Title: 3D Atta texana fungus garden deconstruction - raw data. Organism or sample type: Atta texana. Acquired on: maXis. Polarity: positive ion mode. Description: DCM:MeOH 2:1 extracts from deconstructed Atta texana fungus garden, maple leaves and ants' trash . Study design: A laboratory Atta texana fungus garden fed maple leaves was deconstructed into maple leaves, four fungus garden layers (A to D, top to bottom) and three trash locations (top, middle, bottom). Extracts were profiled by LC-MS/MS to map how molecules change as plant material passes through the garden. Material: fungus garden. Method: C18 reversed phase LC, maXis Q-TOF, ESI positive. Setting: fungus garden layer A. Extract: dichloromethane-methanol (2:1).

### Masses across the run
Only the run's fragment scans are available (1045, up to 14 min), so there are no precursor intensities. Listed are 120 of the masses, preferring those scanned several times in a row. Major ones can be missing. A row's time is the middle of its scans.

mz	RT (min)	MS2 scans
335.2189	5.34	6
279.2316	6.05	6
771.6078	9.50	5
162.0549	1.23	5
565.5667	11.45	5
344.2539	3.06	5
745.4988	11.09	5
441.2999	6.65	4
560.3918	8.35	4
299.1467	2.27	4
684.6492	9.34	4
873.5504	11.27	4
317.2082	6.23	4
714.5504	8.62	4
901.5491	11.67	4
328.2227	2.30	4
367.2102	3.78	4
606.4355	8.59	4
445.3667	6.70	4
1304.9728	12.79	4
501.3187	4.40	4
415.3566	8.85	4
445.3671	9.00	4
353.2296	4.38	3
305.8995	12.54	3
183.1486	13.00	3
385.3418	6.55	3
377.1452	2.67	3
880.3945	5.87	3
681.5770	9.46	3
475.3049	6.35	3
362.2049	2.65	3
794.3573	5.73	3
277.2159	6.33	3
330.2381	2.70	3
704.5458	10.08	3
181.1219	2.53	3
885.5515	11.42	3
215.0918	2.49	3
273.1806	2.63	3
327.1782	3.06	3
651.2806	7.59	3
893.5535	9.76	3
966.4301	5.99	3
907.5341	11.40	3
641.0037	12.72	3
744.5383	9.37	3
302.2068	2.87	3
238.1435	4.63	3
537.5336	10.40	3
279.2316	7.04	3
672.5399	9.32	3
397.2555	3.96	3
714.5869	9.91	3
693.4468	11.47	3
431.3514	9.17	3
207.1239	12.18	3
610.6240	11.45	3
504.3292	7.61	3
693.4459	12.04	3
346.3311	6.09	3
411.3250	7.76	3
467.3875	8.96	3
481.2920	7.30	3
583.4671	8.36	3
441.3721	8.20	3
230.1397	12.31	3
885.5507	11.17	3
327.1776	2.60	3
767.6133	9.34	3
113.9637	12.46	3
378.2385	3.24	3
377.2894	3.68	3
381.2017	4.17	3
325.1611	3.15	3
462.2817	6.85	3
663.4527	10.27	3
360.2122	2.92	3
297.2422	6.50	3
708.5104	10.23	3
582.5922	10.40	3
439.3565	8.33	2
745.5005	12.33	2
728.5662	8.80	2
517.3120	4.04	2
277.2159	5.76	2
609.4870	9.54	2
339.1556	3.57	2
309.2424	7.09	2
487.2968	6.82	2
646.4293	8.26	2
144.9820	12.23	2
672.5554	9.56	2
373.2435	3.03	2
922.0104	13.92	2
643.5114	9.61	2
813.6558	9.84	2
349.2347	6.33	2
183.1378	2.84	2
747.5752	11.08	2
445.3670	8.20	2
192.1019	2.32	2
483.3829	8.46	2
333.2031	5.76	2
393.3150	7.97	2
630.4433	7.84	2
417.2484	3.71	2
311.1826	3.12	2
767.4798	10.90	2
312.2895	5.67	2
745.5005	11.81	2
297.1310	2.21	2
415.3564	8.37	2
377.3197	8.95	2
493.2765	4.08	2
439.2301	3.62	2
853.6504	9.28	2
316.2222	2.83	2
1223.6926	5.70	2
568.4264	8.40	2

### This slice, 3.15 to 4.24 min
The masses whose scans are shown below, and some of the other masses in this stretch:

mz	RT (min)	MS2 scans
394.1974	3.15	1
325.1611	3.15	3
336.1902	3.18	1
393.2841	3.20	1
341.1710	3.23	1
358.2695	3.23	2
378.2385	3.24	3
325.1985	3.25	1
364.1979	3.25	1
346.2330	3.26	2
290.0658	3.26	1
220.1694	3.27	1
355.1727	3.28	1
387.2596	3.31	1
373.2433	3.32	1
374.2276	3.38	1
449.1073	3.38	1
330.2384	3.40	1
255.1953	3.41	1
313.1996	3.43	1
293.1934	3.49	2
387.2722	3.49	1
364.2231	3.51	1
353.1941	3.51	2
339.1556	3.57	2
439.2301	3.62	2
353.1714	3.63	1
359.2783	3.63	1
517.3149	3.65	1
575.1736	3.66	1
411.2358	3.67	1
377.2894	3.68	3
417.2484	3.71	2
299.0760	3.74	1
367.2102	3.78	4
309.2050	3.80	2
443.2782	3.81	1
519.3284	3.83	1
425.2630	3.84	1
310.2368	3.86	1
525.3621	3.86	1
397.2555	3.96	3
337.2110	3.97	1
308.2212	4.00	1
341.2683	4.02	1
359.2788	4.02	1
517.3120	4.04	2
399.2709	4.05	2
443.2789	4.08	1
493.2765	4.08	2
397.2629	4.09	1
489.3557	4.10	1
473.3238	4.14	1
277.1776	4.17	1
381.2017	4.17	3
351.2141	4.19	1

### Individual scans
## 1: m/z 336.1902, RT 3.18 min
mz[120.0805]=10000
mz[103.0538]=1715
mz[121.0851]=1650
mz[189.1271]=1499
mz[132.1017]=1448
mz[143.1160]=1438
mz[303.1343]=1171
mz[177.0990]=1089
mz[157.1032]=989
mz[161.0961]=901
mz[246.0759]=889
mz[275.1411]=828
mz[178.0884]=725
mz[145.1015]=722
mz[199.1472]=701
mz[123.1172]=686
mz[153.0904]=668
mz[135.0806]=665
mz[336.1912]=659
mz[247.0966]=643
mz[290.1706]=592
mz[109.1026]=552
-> Likely formula C17H25N3O4 ([M+H]+, ion C17H26N3O4+). Confidence 0.76.
Candidates for C17H25N3O4 [M+H]+, with the chance of each:
- Phe-Gly-Ile, CCC(C)C(NC(=O)CNC(=O)C(N)Cc1ccccc1)C(=O)O 15%
- Phe-Gly-Leu, CC(C)CC(NC(=O)CNC(=O)C(N)Cc1ccccc1)C(=O)O 12%
- Phe-Ala-Val, CC(NC(=O)C(N)Cc1ccccc1)C(=O)NC(C(=O)O)C(C)C 9%
- not listed 64%
Assigned peaks:
- 336.1912 precursor
- 247.0966 C14H15O4+ (loss of C3H11N3)
- 199.1472 C15H19+ (loss of C2H7N3O4)
- 189.1271 C13H17O+ (loss of C4H9N3O3)
- 161.0961 C11H13O+ (loss of C6H13N3O3)
- 153.0904 C9H13O2+ (loss of C8H13N3O2)
- 145.1015 C11H13+ (loss of C6H13N3O4)
- 135.0806 C9H11O+
- 132.1017 C6H14NO2+
- 123.1172 C9H15+
- 120.0805 C8H10N+
- 103.0538 C8H7+

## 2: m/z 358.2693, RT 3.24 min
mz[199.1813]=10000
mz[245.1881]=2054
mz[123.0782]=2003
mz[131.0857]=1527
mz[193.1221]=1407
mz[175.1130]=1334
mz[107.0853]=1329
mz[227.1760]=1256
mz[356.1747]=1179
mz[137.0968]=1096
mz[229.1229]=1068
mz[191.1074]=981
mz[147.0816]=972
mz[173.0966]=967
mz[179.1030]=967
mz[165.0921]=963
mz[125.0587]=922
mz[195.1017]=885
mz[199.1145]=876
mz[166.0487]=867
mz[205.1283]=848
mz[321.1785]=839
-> Likely formula C18H35N3O4 ([M+H]+, ion C18H36N3O4+). A better scan would help confirm this. Confidence 0.74.
Candidates for C18H35N3O4 [M+H]+, with the chance of each:
- Leu-leu-leu, CC(C)CC(N)C(=O)NC(CC(C)C)C(=O)NC(CC(C)C)C(=O)O 16%
- Ile-Ile-Ile, CCC(C)C(N)C(=O)NC(C(=O)NC(C(=O)O)C(C)CC)C(C)CC 8%
- Leu-Ile-Ile, CCC(C)C(NC(=O)C(NC(=O)C(N)CC(C)C)C(C)CC)C(=O)O 6%
- Leu-Leu-Ile, CCC(C)C(NC(=O)C(CC(C)C)NC(=O)C(N)CC(C)C)C(=O)O 5%
- not listed 65%
Assigned peaks:
- 245.1881 C15H23N3+•
- 227.1760 C12H23N2O2+ (loss of C6H13NO2)
- 199.1813 C11H23N2O+ (loss of C7H13NO3)
- 195.1017 C11H15O3+
- 193.1221 C12H17O2+
- 191.1074 C12H15O2+
- 179.1030 C6H15N2O4+ (loss of C12H21N)
- 173.0966 C12H13O+
- 137.0968 C9H13O+
- 131.0857 C10H11+
- 125.0587 C7H9O2+
- 123.0782 C6H9N3+•
- 107.0853 C8H11+

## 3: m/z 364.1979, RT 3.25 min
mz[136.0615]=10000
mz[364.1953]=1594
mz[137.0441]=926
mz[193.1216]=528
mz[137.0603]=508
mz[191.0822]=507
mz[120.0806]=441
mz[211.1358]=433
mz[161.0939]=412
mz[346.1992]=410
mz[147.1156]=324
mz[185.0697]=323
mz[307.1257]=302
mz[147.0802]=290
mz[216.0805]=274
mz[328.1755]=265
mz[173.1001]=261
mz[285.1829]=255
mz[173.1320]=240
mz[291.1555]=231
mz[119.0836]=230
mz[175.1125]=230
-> Small ions: 137.0603 C8H9O2+.

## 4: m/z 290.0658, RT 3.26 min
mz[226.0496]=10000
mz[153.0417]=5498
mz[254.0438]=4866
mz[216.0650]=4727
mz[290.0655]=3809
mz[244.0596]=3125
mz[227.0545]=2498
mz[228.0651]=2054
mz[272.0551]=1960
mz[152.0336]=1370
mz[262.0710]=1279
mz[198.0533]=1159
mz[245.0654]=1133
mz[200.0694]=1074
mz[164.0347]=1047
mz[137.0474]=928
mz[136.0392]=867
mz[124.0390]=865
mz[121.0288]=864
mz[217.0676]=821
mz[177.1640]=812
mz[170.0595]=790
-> [M+H]+ of C14H11NO6; a weak lead is 3-(5-carboxy-2-hydroxyanilino)-4-hydroxybenzoic acid, O=C(O)c1ccc(O)c(Nc2cc(C(=O)O)ccc2O)c1 or something close to it. Confidence 0.51.
Candidates for C14H11NO6 [M+H]+, with the chance of each:
- 3-(5-carboxy-2-hydroxyanilino)-4-hydroxybenzoic acid, O=C(O)c1ccc(O)c(Nc2cc(C(=O)O)ccc2O)c1 36%
- not listed 64%
Assigned peaks:
- 290.0655 precursor
- 272.0551 C14H10NO5+ (loss of H2O)
- 262.0710 C13H12NO5+ (loss of CO)
- 254.0438 C14H8NO4+ (loss of 2 H2O)
- 244.0596 C13H10NO4+ (loss of CH2O2)
- 228.0651 C13H10NO3+ (loss of CH2O3)
- 226.0496 C13H8NO3+ (loss of CH2O2 + H2O)
- 216.0650 C12H10NO3+ (loss of C2H2O3)
- 200.0694 C12H10NO2+ (loss of C2H2O4)
- 170.0595 C11H8NO+ (loss of C3H4O5)
- 164.0347 C8H6NO3+ (loss of C6H6O3)
- 153.0417 C7H7NO3+•
- 152.0336 C7H6NO3+ (loss of C7H6O3)
- 136.0392 C7H6NO2+ (loss of C7H6O4)
- 124.0390 C6H6NO2+ (loss of C8H6O4)
- 121.0288 C7H5O2+ (loss of C7H7NO4)

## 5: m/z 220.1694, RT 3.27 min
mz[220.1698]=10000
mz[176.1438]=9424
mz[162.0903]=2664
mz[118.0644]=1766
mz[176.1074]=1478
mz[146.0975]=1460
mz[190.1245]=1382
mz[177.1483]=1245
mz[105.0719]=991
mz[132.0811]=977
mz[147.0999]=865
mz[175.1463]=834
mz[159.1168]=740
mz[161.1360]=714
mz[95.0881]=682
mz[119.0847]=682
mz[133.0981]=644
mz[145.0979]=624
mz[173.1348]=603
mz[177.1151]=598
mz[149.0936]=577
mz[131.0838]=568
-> Likely formula C14H21NO ([M+H]+, ion C14H22NO+). A better scan would help confirm this. Confidence 0.72.
Assigned peaks:
- 220.1698 precursor
- 176.1438 C12H18N+ (loss of C2H4O)
- 176.1074 C11H14NO+ (loss of C3H8)
- 162.0903 C10H12NO+ (loss of C4H10)
- 159.1168 C12H15+ (loss of C2H7NO)
- 132.0811 C9H10N+ (loss of C5H12O)
- 119.0847 C9H11+ (loss of C5H11NO)
- 118.0644 C8H8N+ (loss of C6H14O)

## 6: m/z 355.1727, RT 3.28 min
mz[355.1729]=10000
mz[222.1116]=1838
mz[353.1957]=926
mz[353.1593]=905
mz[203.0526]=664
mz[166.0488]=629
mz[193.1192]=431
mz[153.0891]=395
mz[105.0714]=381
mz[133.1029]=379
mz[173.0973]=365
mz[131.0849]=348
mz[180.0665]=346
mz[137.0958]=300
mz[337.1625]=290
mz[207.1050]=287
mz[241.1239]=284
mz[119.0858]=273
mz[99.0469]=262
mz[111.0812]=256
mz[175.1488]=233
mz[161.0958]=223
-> Neutral losses: H2O to 337.1625, C6H10O5 to 193.1192. Small ions: 131.0849 C10H11+, 119.0858 C9H11+.

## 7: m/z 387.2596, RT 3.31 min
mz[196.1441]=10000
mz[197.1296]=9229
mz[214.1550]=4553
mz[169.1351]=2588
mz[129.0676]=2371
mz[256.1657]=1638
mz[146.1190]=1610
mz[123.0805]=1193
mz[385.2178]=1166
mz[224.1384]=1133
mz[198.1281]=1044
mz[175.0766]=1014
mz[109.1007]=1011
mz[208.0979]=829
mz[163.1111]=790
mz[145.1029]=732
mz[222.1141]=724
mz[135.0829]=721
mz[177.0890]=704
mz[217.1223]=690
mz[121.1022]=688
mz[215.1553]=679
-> Tentative composition C18H35N4O5+. Confidence 0.51.
Assigned peaks:
- 256.1657 C12H22N3O3+ (loss of C6H13NO2)
- 224.1384 C11H18N3O2+ (loss of C7H17NO3)
- 214.1550 C10H20N3O2+ (loss of C8H15NO3)
- 198.1281 C14H16N+
- 196.1441 C10H18N3O+ (loss of C8H17NO4)
- 163.1111 C11H15O+
- 123.0805 C8H11O+
- 109.1007 C8H13+

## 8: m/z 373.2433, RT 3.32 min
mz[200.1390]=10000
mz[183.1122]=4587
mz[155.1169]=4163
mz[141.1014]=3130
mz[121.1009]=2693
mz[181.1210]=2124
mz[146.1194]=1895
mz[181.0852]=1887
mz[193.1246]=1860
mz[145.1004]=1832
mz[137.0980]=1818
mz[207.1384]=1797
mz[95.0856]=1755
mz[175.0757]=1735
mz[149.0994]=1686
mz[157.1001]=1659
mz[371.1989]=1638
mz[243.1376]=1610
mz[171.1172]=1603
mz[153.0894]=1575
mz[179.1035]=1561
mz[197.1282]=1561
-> Small ions: 171.1172 C13H15+, 145.1004 C11H13+, 121.1009 C9H13+, 95.0856 C7H11+.

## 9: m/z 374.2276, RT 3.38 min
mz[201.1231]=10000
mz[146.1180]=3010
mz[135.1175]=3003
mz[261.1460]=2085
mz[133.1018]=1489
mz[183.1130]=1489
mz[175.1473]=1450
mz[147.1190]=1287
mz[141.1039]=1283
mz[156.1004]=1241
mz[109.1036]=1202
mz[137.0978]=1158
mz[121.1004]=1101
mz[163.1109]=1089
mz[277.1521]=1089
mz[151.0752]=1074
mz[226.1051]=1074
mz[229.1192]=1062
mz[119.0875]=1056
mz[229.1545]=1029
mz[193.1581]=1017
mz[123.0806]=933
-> Tentative composition C17H32N3O6+. Confidence 0.60.
Assigned peaks:
- 261.1460 C14H19N3O2+•
- 229.1545 C11H21N2O3+ (loss of C6H11NO3)
- 229.1192 C10H17N2O4+ (loss of C7H15NO2)
- 201.1231 C9H17N2O3+ (loss of C8H15NO3)
- 193.1581 C13H21O+ (loss of C4H11N3O5)
- 183.1130 C9H15N2O2+ (loss of C8H17NO4)
- 175.1473 C13H19+ (loss of C4H13N3O6)
- 163.1109 C11H15O+
- 151.0752 C9H11O2+
- 146.1180 C7H16NO2+
- 135.1175 C10H15+
- 133.1018 C10H13+
- 123.0806 C8H11O+
- 121.1004 C9H13+

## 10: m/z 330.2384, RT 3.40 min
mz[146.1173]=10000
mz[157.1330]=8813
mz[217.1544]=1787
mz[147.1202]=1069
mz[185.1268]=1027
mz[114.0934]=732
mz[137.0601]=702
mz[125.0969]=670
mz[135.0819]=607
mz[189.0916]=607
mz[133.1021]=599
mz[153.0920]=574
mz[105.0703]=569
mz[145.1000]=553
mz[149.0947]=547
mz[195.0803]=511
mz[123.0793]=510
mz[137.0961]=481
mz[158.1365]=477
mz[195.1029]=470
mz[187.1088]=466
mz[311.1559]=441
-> Tentative composition C16H32N3O4+. A better scan would help confirm this. Confidence 0.80.
Assigned peaks:
- 217.1544 C10H21N2O3+ (loss of C6H11NO)
- 157.1330 C8H17N2O+ (loss of C8H15NO3)
- 146.1173 C7H16NO2+ (loss of C9H16N2O2)
- 137.0961 C9H13O+ (loss of C7H19N3O3)
- 137.0601 C8H9O2+
- 125.0969 C8H13O+
- 105.0703 C8H9+

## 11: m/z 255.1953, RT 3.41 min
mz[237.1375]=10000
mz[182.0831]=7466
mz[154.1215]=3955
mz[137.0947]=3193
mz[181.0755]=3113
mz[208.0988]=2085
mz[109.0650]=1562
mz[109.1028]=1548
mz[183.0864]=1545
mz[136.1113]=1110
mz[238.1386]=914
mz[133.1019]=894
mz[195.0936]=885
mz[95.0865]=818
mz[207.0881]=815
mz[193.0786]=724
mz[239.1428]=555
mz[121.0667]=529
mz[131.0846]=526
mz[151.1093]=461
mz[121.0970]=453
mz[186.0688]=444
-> Tentative composition C15H27O3+. Much of the strong signal is not assigned to this ion.

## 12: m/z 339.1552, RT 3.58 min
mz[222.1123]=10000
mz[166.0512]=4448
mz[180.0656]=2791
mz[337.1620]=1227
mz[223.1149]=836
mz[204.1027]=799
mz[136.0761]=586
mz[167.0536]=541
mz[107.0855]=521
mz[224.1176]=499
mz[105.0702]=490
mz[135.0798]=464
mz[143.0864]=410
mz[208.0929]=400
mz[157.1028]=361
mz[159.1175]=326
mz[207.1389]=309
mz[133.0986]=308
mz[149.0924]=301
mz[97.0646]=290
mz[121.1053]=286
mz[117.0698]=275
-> Likely formula C16H22N2O6 ([M+H]+, ion C16H23N2O6+). Confidence 0.72.
Candidates for C16H22N2O6 [M+H]+, with the chance of each:
- CC(C)CC(Nc1cc(C(=O)O)ccc1O)C(=O)NC(C)C(=O)O (in silico) 15%
- not listed 85%
Assigned peaks:
- 222.1123 C12H16NO3+ (loss of C4H7NO3)
- 204.1027 C12H14NO2+ (loss of C4H9NO4)
- 180.0656 C9H10NO3+ (loss of C7H13NO3)
- 136.0761 C8H10NO+
- 135.0798 C9H11O+
- 107.0855 C8H11+
- 105.0702 C8H9+

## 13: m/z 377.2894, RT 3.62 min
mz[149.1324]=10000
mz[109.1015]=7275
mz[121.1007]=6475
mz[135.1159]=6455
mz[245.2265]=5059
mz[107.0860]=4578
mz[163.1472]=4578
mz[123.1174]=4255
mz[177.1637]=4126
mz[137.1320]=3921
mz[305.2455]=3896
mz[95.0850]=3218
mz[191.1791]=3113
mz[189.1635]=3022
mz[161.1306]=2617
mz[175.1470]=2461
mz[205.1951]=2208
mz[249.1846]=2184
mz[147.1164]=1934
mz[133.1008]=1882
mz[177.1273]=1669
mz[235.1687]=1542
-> Composition C20H41O6+; not identified further. Another ion of the same compound would help confirm this. Confidence 0.91.
Assigned peaks:
- 245.2265 C18H29+
- 205.1951 C15H25+
- 191.1791 C14H23+
- 189.1635 C14H21+
- 177.1637 C13H21+
- 177.1273 C12H17O+
- 175.1470 C13H19+
- 163.1472 C12H19+
- 149.1324 C11H17+
- 147.1164 C11H15+
- 137.1320 C10H17+
- 135.1159 C10H15+
- 133.1008 C10H13+
- 123.1174 C9H15+
- 121.1007 C9H13+
- 109.1015 C8H13+
- 107.0860 C8H11+
- 95.0850 C7H11+

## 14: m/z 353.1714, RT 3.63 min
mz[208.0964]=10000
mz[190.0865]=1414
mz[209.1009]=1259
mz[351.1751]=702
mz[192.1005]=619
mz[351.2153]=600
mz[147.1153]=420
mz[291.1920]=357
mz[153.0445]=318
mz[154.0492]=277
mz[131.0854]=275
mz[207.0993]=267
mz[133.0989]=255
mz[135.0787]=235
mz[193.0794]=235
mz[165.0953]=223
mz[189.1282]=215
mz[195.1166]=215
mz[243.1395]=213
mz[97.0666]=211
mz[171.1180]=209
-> Tentative composition C17H25N2O6+. Confidence 0.68.
Candidates for C17H24N2O6 [M+H]+, with the chance of each:
- CC(C)C(NC(=O)C(Nc1cc(C(=O)O)ccc1O)C(C)C)C(=O)O (in silico) 15%
- not listed 85%
Assigned peaks:
- 208.0964 C11H14NO3+ (loss of C6H11NO3)
- 190.0865 C11H12NO2+ (loss of C6H13NO4)

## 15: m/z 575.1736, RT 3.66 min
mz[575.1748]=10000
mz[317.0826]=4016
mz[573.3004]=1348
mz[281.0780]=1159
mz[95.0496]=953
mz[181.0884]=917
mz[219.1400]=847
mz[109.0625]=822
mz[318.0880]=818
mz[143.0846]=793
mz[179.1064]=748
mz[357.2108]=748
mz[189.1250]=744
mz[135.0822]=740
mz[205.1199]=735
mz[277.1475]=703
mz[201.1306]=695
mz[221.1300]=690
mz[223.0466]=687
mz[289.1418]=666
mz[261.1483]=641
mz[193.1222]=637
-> Composition C26H32NaO13+; not identified further. A better scan would help confirm this.

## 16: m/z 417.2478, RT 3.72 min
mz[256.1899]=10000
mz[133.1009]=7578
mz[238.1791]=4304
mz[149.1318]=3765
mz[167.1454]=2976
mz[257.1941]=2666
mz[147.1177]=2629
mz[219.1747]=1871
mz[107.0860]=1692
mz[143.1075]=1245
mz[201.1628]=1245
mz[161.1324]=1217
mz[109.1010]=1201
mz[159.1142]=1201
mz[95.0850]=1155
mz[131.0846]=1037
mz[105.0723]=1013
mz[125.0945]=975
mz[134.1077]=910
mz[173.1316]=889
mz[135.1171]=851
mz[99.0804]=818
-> Likely formula C21H36O8 ([M+H]+, ion C21H37O8+).

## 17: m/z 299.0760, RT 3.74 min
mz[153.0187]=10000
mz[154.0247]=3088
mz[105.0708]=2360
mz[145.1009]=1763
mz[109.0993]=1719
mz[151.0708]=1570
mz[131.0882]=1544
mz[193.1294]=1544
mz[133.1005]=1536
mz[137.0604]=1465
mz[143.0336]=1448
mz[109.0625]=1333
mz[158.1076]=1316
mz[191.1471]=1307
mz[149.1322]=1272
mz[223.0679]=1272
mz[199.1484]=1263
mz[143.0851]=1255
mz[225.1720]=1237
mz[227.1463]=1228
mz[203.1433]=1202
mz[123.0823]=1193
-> Tentative composition C13H15O8+.

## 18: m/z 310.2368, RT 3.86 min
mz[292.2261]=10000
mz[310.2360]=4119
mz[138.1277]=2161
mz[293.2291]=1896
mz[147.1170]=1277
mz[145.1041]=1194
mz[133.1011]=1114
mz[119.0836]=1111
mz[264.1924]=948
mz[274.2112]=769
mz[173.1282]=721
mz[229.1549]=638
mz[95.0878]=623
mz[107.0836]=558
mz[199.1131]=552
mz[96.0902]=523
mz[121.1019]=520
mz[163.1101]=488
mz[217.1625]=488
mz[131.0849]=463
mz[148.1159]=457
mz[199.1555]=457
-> Likely formula C18H31NO3 ([M+H]+, ion C18H32NO3+). Confidence 0.80.
Assigned peaks:
- 310.2360 precursor
- 292.2261 C18H30NO2+ (loss of H2O)
- 147.1170 C11H15+ (loss of C7H17NO3)
- 138.1277 C9H16N+ (loss of C9H16O3)
- 133.1011 C10H13+ (loss of C8H19NO3)
- 131.0849 C10H11+
- 121.1019 C9H13+ (loss of C9H19NO3)

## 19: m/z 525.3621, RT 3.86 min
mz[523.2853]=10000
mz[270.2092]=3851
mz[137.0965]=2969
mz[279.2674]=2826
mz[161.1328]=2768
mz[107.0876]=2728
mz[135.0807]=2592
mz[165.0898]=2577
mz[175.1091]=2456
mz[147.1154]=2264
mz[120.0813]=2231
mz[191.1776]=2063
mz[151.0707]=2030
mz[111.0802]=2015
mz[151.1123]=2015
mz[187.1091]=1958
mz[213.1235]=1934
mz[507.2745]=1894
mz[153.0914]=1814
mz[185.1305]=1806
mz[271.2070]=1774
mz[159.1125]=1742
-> Small ions: 161.1328 C12H17+, 153.0914 C9H13O2+, 151.1123 C10H15O+, 137.0965 C9H13O+, 135.0807 C9H11O+, 120.0813 C8H10N+. Commonly read as 120.0813 (phenylalanine immonium), though other structures fit.

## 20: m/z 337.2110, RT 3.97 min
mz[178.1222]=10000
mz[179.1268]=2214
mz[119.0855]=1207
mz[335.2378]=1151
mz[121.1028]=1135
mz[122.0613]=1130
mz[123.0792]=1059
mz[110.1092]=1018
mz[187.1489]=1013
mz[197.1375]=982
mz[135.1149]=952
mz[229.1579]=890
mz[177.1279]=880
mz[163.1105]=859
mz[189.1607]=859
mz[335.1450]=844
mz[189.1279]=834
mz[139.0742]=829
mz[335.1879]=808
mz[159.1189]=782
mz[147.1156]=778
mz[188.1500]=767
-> Tentative composition C16H30N2NaO4+. A better scan would help confirm this. Confidence 0.73.
Assigned peaks:
- 189.1279 C13H17O+
- 187.1489 C14H19+
- 178.1222 C11H16NO+
- 177.1279 C12H17O+
- 119.0855 C9H11+

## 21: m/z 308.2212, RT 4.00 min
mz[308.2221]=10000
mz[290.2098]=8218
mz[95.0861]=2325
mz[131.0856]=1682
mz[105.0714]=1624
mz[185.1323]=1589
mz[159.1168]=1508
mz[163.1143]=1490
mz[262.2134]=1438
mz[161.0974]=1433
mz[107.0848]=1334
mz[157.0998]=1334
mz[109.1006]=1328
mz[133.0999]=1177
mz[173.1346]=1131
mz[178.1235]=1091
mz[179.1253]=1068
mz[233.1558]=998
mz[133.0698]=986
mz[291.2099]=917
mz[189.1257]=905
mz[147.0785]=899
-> Composition C18H30NO3+; not identified further.

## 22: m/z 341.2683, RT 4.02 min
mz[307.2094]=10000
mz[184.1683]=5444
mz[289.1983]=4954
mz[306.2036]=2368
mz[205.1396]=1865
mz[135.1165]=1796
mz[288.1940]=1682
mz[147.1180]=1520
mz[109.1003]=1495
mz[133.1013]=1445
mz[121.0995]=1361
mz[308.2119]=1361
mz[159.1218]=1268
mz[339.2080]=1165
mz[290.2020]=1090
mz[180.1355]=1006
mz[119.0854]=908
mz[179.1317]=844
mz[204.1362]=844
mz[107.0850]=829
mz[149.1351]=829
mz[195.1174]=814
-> Tentative composition C20H37O4+. Much of the strong signal is not assigned to this ion.

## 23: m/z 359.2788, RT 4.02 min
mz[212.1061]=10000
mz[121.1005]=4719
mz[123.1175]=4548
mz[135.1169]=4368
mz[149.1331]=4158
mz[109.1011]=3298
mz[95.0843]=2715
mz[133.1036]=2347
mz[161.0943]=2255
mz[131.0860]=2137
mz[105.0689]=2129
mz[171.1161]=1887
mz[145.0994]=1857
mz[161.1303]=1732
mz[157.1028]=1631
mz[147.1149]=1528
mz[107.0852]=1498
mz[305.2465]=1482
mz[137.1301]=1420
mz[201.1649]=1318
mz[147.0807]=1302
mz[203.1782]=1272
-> Tentative composition C20H39O5+.

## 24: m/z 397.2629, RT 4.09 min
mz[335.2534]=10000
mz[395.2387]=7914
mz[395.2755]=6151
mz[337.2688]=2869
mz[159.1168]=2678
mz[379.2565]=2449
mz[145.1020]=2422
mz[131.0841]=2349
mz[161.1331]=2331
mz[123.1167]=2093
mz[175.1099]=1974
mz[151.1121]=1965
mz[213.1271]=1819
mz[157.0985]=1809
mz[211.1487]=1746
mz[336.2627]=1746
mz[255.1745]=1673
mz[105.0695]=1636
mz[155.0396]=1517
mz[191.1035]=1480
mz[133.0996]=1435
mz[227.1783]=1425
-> Small ions: 161.1331 C12H17+, 159.1168 C12H15+, 151.1121 C10H15O+, 123.1167 C9H15+, 105.0695 C8H9+.

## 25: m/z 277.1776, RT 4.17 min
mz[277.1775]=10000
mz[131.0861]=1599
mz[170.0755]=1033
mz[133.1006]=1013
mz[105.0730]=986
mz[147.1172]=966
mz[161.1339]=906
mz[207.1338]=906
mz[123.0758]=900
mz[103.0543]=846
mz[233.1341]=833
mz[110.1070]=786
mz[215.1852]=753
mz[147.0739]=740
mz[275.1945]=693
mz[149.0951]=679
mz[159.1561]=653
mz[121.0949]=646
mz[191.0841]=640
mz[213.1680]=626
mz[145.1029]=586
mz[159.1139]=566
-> Tentative composition C15H26NaO3+. A better scan would help confirm this.

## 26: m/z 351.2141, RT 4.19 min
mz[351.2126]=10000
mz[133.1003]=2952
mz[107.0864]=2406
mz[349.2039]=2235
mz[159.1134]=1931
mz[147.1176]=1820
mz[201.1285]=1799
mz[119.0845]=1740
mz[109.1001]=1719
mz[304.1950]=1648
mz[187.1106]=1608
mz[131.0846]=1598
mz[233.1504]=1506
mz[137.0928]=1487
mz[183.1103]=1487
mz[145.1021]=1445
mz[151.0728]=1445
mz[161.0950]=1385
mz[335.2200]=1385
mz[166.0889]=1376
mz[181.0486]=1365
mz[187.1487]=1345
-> Tentative composition C18H32NaO5+. The call may need more than this one scan.

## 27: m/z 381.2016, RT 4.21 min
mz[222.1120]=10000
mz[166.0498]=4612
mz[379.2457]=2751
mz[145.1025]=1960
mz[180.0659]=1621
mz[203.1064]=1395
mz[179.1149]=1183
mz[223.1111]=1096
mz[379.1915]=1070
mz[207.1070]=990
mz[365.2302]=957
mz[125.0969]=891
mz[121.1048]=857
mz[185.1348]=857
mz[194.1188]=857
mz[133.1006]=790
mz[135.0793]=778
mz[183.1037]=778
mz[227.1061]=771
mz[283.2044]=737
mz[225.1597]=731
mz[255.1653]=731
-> Tentative composition C19H29N2O6+. Confidence 0.60.
Assigned peaks:
- 225.1597 C12H21N2O2+ (loss of C7H8O4)
- 223.1111 C16H15O+
- 222.1120 C12H16NO3+ (loss of C7H13NO3)
- 203.1064 C13H15O2+ (loss of C6H14N2O4)
- 180.0659 C9H10NO3+
- 166.0498 C8H8NO3+
- 135.0793 C9H11O+
- 133.1006 C10H13+
- 125.0969 C8H13O+

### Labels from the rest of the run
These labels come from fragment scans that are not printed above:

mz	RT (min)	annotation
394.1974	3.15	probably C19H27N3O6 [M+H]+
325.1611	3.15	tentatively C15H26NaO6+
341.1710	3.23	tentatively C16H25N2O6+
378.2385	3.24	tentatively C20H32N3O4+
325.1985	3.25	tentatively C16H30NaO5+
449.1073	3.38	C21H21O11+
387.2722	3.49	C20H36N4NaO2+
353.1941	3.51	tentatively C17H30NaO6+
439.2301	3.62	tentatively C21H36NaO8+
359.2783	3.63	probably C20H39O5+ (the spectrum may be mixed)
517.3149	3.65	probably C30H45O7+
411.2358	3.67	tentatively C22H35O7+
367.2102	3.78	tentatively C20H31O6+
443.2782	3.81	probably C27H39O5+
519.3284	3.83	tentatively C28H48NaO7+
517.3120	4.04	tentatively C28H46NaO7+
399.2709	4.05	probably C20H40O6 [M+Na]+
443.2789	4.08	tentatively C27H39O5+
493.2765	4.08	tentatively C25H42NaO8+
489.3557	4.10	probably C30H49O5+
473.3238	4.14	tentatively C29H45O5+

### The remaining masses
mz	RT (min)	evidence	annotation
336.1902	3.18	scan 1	probably C17H25N3O4 [M+H]+
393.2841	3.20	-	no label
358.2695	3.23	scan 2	probably C18H35N3O4 [M+H]+
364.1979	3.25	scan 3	no label
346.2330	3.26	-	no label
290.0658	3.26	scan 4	tentatively 3-(5-carboxy-2-hydroxyanilino)-4-hydroxybenzoic acid or an isomer, C14H11NO6 [M+H]+
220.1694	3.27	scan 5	probably C14H21NO [M+H]+
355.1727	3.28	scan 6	no label
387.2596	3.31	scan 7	tentatively C18H35N4O5+
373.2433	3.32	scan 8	no label
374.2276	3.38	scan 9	tentatively C17H32N3O6+
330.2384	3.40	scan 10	tentatively C16H32N3O4+
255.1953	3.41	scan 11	tentatively C15H27O3+ (the spectrum may be mixed)
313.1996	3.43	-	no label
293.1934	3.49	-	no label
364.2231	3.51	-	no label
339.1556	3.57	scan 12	probably C16H22N2O6 [M+H]+
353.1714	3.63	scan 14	tentatively C17H25N2O6+
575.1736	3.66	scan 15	probably C26H32NaO13+
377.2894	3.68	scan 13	probably C20H41O6+
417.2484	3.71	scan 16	probably C21H36O8 [M+H]+
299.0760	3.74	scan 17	tentatively C13H15O8+
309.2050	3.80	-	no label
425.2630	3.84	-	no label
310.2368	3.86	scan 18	probably C18H31NO3 [M+H]+
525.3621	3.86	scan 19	no label
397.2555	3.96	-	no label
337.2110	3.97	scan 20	tentatively C16H30N2NaO4+
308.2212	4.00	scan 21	probably C18H30NO3+
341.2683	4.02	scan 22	tentatively C20H37O4+ (the spectrum may be mixed)
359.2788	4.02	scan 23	tentatively C20H39O5+
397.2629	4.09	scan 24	no label
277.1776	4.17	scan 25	tentatively C15H26NaO3+
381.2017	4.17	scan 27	tentatively C19H29N2O6+
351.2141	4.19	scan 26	tentatively C18H32NaO5+